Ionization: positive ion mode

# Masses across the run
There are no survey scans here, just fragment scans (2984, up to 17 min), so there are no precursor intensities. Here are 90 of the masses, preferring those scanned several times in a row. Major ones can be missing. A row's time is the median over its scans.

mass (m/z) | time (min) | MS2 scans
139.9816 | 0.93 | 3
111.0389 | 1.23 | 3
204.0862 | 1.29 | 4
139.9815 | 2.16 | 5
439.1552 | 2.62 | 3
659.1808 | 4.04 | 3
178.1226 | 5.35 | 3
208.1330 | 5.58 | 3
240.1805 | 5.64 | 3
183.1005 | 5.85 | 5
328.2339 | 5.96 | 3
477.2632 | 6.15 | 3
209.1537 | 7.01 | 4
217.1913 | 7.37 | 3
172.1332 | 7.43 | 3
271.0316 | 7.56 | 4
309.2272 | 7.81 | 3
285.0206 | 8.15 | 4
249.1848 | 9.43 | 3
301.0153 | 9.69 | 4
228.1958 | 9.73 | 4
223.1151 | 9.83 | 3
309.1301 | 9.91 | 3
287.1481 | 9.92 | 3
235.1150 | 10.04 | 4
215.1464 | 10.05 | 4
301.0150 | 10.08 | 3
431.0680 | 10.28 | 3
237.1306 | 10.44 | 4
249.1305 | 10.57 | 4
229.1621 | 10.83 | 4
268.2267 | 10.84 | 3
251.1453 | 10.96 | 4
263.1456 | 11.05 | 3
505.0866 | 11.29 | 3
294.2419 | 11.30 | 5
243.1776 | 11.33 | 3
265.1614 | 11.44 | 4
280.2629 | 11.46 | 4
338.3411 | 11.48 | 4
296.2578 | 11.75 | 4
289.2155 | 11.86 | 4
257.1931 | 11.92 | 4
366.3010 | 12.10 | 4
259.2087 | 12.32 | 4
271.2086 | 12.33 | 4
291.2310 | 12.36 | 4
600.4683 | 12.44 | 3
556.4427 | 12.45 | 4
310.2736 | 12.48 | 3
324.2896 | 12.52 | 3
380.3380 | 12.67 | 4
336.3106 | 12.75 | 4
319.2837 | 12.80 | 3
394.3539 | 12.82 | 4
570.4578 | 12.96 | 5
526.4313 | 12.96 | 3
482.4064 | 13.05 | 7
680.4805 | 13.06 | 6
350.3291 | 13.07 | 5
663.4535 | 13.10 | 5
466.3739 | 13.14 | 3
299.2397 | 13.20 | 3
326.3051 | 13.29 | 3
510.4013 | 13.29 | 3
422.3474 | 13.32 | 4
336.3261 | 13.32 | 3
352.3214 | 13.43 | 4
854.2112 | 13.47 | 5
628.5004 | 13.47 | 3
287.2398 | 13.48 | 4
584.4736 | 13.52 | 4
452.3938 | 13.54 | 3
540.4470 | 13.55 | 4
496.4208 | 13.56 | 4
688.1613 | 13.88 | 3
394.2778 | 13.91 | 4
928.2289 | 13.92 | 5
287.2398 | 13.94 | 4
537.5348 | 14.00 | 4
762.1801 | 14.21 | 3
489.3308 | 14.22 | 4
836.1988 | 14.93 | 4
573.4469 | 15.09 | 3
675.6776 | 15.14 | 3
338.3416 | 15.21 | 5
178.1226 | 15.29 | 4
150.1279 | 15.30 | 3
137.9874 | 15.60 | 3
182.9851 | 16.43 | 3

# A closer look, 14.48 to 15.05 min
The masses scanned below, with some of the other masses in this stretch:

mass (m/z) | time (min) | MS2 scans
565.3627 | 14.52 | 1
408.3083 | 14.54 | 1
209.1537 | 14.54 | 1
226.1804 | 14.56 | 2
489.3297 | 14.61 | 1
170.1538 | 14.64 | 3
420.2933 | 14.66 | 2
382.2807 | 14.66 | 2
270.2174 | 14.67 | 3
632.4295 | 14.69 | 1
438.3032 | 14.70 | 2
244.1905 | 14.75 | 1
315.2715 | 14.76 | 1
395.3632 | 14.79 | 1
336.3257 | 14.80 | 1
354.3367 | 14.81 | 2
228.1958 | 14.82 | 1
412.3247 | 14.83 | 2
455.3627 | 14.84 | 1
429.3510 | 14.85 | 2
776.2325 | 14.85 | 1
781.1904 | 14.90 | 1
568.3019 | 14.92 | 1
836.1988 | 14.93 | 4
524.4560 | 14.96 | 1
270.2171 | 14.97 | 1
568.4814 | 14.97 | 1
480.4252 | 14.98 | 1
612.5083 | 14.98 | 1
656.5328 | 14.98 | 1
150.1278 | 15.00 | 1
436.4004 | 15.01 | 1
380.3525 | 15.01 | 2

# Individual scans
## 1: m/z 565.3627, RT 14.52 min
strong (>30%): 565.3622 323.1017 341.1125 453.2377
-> Ranked ion formulas (unconfirmed): C34H49N2O5+ 0.31. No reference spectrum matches.

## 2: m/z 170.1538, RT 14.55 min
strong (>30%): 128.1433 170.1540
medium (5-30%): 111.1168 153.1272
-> C10H20NO+; most likely C10H19NO as [M+H]+. No structure assigned.
Assigned peaks:
m/z 170.1540 C10H20NO+ (precursor)
m/z 153.1272 C10H17O+ (loss of NH3)
m/z 128.1433 C8H18N+ (loss of C2H2O)
m/z 111.1168 C8H15+ (loss of C2H5NO)

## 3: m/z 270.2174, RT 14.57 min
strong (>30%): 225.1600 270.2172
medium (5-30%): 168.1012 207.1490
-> C14H28N3O2+; most likely C14H27N3O2 as [M+H]+. No structure assigned.
Assigned peaks:
m/z 270.2172 C14H28N3O2+ (precursor)
m/z 225.1600 C12H21N2O2+ (loss of C2H7N)
m/z 207.1490 C12H19N2O+
m/z 168.1012 C9H14NO2+

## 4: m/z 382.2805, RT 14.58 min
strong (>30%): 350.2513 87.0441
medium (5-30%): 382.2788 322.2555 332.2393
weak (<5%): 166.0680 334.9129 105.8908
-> Tentative composition C22H40NO2S+.
Assigned peaks:
m/z 382.2788 C22H40NO2S+ (precursor)
m/z 350.2513 C21H36NOS+ (loss of CH4O)
m/z 332.2393 C21H34NS+
m/z 322.2555 C20H36NS+ (loss of C2H4O2)
m/z 87.0441 C4H7O2+

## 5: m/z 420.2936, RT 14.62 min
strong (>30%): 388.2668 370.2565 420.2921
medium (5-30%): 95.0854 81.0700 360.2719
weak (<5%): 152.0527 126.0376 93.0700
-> Tentative composition C25H42NO2S+. Another ion of the same compound would help confirm this.
Assigned peaks:
m/z 420.2921 C25H42NO2S+ (precursor)
m/z 388.2668 C24H38NOS+ (loss of CH4O)
m/z 370.2565 C24H36NS+
m/z 360.2719 C23H38NS+ (loss of C2H4O2)
m/z 95.0854 C7H11+
m/z 81.0700 C6H9+

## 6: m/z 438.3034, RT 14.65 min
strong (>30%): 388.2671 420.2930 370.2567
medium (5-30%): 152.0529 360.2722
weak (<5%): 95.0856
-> C25H44NO3S+; most likely C25H43NO3S as [M+H]+. No structure assigned.
Assigned peaks:
m/z 420.2930 C25H42NO2S+ (loss of H2O)
m/z 388.2671 C24H38NOS+
m/z 370.2567 C24H36NS+
m/z 360.2722 C23H38NS+ (loss of C2H6O3)
m/z 152.0529 C8H10NS+

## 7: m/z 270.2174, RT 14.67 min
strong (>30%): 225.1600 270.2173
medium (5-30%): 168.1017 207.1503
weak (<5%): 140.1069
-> C14H28N3O2+; most likely C14H27N3O2 as [M+H]+. No structure assigned.
Assigned peaks:
m/z 270.2173 C14H28N3O2+ (precursor)
m/z 225.1600 C12H21N2O2+ (loss of C2H7N)
m/z 207.1503 C12H19N2O+
m/z 168.1017 C9H14NO2+

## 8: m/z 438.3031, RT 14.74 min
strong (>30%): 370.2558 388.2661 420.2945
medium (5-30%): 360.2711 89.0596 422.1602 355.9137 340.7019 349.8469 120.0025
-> C25H44NO3S+; most likely C25H43NO3S as [M+H]+. No structure assigned.
Assigned peaks:
m/z 420.2945 C25H42NO2S+ (loss of H2O)
m/z 388.2661 C24H38NOS+
m/z 370.2558 C24H36NS+
m/z 360.2711 C23H38NS+ (loss of C2H6O3)

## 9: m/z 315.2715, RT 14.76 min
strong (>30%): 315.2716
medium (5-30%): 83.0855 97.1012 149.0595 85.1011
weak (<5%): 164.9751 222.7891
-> Fragments with one fitting formula: 97.1012 C7H13+, 85.1011 C6H13+, 83.0855 C6H11+. Formula: undetermined. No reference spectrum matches.

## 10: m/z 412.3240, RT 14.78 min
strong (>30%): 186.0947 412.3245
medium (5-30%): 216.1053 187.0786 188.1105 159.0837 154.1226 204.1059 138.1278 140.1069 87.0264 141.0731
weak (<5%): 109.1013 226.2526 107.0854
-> Ranked ion formulas (unconfirmed): C24H46NO2S+ 0.87. If right, neutral C24H45NO2S, [M+H]+. Assuming C24H46NO2S+: peaks explained: 226.2526 C15H32N+, 216.1053 C10H18NO2S+, 204.1059 C9H18NO2S+, 188.1105 C9H18NOS+, 187.0786 C9H15O2S+, 186.0947 C9H16NOS+, 159.0837 C8H15OS+, 154.1226 C9H16NO+, 141.0731 C8H13S+, 140.1069 C8H14NO+, 138.1278 C9H16N+, 109.1013 C8H13+, 87.0264 C4H7S+. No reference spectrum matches.

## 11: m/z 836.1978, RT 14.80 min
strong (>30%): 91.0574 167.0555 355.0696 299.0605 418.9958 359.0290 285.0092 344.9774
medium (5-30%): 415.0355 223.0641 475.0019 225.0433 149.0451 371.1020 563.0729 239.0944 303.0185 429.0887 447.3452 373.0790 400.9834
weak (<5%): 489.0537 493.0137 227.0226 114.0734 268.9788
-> Likely siloxane background ion.

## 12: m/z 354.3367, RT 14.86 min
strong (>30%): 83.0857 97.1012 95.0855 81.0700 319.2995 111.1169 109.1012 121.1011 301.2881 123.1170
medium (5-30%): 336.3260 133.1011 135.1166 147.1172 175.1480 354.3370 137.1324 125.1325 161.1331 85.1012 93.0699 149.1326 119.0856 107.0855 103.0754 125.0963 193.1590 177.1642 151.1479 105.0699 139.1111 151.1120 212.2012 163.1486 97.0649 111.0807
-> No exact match. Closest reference: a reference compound, NCCCCCCCCCCCCCCCC(=O)C1CCCCC1 ([M+H]+ 338.3417), shifted by +15.9949 (+O). 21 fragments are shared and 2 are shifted. Formula C22H43NO2, [M+H]+. Treat the relationship as a lead only.
Assigned peaks:
m/z 354.3370 C22H44NO2+ (precursor)
m/z 319.2995 C22H39O+ (loss of H2O + NH3)
m/z 163.1486 C12H19+
m/z 151.1120 C10H15O+
m/z 149.1326 C11H17+
m/z 139.1111 C9H15O+
m/z 135.1166 C10H15+
m/z 125.1325 C9H17+
m/z 125.0963 C8H13O+
m/z 123.1170 C9H15+
m/z 121.1011 C9H13+
m/z 111.1169 C8H15+
m/z 111.0807 C7H11O+
m/z 109.1012 C8H13+
m/z 107.0855 C8H11+
m/z 97.1012 C7H13+
m/z 97.0649 C6H9O+
m/z 95.0855 C7H11+
m/z 93.0699 C7H9+
m/z 85.1012 C6H13+
m/z 83.0857 C6H11+
m/z 81.0700 C6H9+

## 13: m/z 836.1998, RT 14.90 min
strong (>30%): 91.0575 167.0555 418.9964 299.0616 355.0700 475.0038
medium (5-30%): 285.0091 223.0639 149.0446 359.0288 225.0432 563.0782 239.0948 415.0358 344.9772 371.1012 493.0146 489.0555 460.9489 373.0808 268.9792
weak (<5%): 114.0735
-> Likely siloxane background ion.

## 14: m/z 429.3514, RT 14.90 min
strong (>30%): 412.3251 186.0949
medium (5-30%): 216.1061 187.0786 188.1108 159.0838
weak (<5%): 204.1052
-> Losses from the precursor: NH3 to 412.3251. Ranked ion formulas (unconfirmed): C24H49N2O2S+ 0.51. If right, neutral C24H48N2O2S, [M+H]+. Assuming C24H49N2O2S+: fragment formulas: 412.3251 C24H46NO2S+, 216.1061 C10H18NO2S+, 188.1108 C9H18NOS+, 187.0786 C9H15O2S+, 186.0949 C9H16NOS+, 159.0838 C8H15OS+. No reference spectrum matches.

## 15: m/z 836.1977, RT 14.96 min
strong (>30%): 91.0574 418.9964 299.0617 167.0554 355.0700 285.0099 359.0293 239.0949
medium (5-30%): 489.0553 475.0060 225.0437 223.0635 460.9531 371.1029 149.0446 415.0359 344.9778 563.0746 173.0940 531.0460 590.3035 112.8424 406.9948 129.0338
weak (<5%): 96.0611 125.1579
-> Likely siloxane background ion.

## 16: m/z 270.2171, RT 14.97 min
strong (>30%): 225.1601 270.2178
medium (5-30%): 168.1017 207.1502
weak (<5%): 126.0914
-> C14H28N3O2+; most likely C14H27N3O2 as [M+H]+. No structure assigned.
Assigned peaks:
m/z 270.2178 C14H28N3O2+ (precursor)
m/z 225.1601 C12H21N2O2+ (loss of C2H7N)
m/z 207.1502 C12H19N2O+
m/z 168.1017 C9H14NO2+

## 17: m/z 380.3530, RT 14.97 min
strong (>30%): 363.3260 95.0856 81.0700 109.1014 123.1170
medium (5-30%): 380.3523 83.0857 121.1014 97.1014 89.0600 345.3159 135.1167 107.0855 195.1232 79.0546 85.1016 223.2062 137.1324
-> C24H46NO2+; most likely C24H42O2 as [M+NH4]+. No structure assigned.
Assigned peaks:
m/z 380.3523 C24H46NO2+ (precursor)
m/z 363.3260 C24H43O2+ (loss of NH3)
m/z 345.3159 C24H41O+ (loss of H2O + NH3)
m/z 223.2062 C15H27O+
m/z 137.1324 C10H17+
m/z 135.1167 C10H15+
m/z 123.1170 C9H15+
m/z 121.1014 C9H13+
m/z 109.1014 C8H13+
m/z 107.0855 C8H11+
m/z 97.1014 C7H13+
m/z 95.0856 C7H11+
m/z 85.1016 C6H13+
m/z 83.0857 C6H11+
m/z 81.0700 C6H9+
m/z 79.0546 C6H7+

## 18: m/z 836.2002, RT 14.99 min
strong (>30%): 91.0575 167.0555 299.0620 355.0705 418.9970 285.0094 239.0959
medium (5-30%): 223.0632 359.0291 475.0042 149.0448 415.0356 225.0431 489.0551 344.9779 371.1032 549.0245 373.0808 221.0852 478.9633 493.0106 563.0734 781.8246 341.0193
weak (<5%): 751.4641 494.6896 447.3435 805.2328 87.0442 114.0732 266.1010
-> Likely siloxane background ion.

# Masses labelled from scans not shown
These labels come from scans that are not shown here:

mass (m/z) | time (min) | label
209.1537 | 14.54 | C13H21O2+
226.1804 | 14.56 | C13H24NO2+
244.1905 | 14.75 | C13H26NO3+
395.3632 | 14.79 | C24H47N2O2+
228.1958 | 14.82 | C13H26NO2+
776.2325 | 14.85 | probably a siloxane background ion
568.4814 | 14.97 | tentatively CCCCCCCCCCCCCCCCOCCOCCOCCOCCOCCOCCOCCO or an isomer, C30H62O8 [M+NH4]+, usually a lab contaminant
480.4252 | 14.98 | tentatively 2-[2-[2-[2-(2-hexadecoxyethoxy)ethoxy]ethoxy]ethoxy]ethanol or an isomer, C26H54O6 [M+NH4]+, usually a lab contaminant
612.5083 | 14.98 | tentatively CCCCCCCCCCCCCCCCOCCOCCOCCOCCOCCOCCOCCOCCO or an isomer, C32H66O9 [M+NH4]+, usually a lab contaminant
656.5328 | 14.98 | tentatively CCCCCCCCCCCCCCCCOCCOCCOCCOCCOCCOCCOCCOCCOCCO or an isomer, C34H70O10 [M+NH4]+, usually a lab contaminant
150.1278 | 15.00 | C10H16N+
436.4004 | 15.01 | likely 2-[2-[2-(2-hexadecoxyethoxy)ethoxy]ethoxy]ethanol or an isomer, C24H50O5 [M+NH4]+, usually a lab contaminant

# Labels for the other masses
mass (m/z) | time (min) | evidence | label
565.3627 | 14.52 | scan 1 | not assigned
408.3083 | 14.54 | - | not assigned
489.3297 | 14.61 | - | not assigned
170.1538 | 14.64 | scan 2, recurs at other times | probably C10H19NO [M+H]+ (perhaps background, or a peak's tail)
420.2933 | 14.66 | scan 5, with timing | probably [M+H-H2O]+ of the molecule that gives 438.3032 (C25H43NO3S)
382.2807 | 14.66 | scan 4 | tentatively C22H40NO2S+
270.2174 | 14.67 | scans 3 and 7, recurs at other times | probably C14H27N3O2 [M+H]+ (perhaps background, or a peak's tail)
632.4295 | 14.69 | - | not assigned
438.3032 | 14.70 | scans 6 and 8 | probably C25H43NO3S [M+H]+
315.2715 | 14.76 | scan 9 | not assigned
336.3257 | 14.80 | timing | probably [M+H-H2O]+ of the molecule that gives 354.3367 (C22H43NO2)
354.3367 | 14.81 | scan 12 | probably C22H43NO2 [M+H]+
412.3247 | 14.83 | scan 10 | not assigned
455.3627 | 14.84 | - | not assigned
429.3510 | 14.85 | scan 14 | not assigned
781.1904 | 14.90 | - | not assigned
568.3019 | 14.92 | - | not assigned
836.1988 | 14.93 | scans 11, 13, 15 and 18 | probably a siloxane background ion
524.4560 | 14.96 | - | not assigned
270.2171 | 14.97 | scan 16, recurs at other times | probably C14H27N3O2 [M+H]+ (perhaps background, or a peak's tail)
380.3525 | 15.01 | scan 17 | probably C24H42O2 [M+NH4]+

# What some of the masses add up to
- At 14.70 min, 2 masses probably come from one molecule, C25H43NO3S: 438.3032 [M+H]+ and 420.2933 [M+H-H2O]+.
- At 14.81 min, 2 masses probably come from one molecule, C22H43NO2: 354.3367 [M+H]+ and 336.3257 [M+H-H2O]+.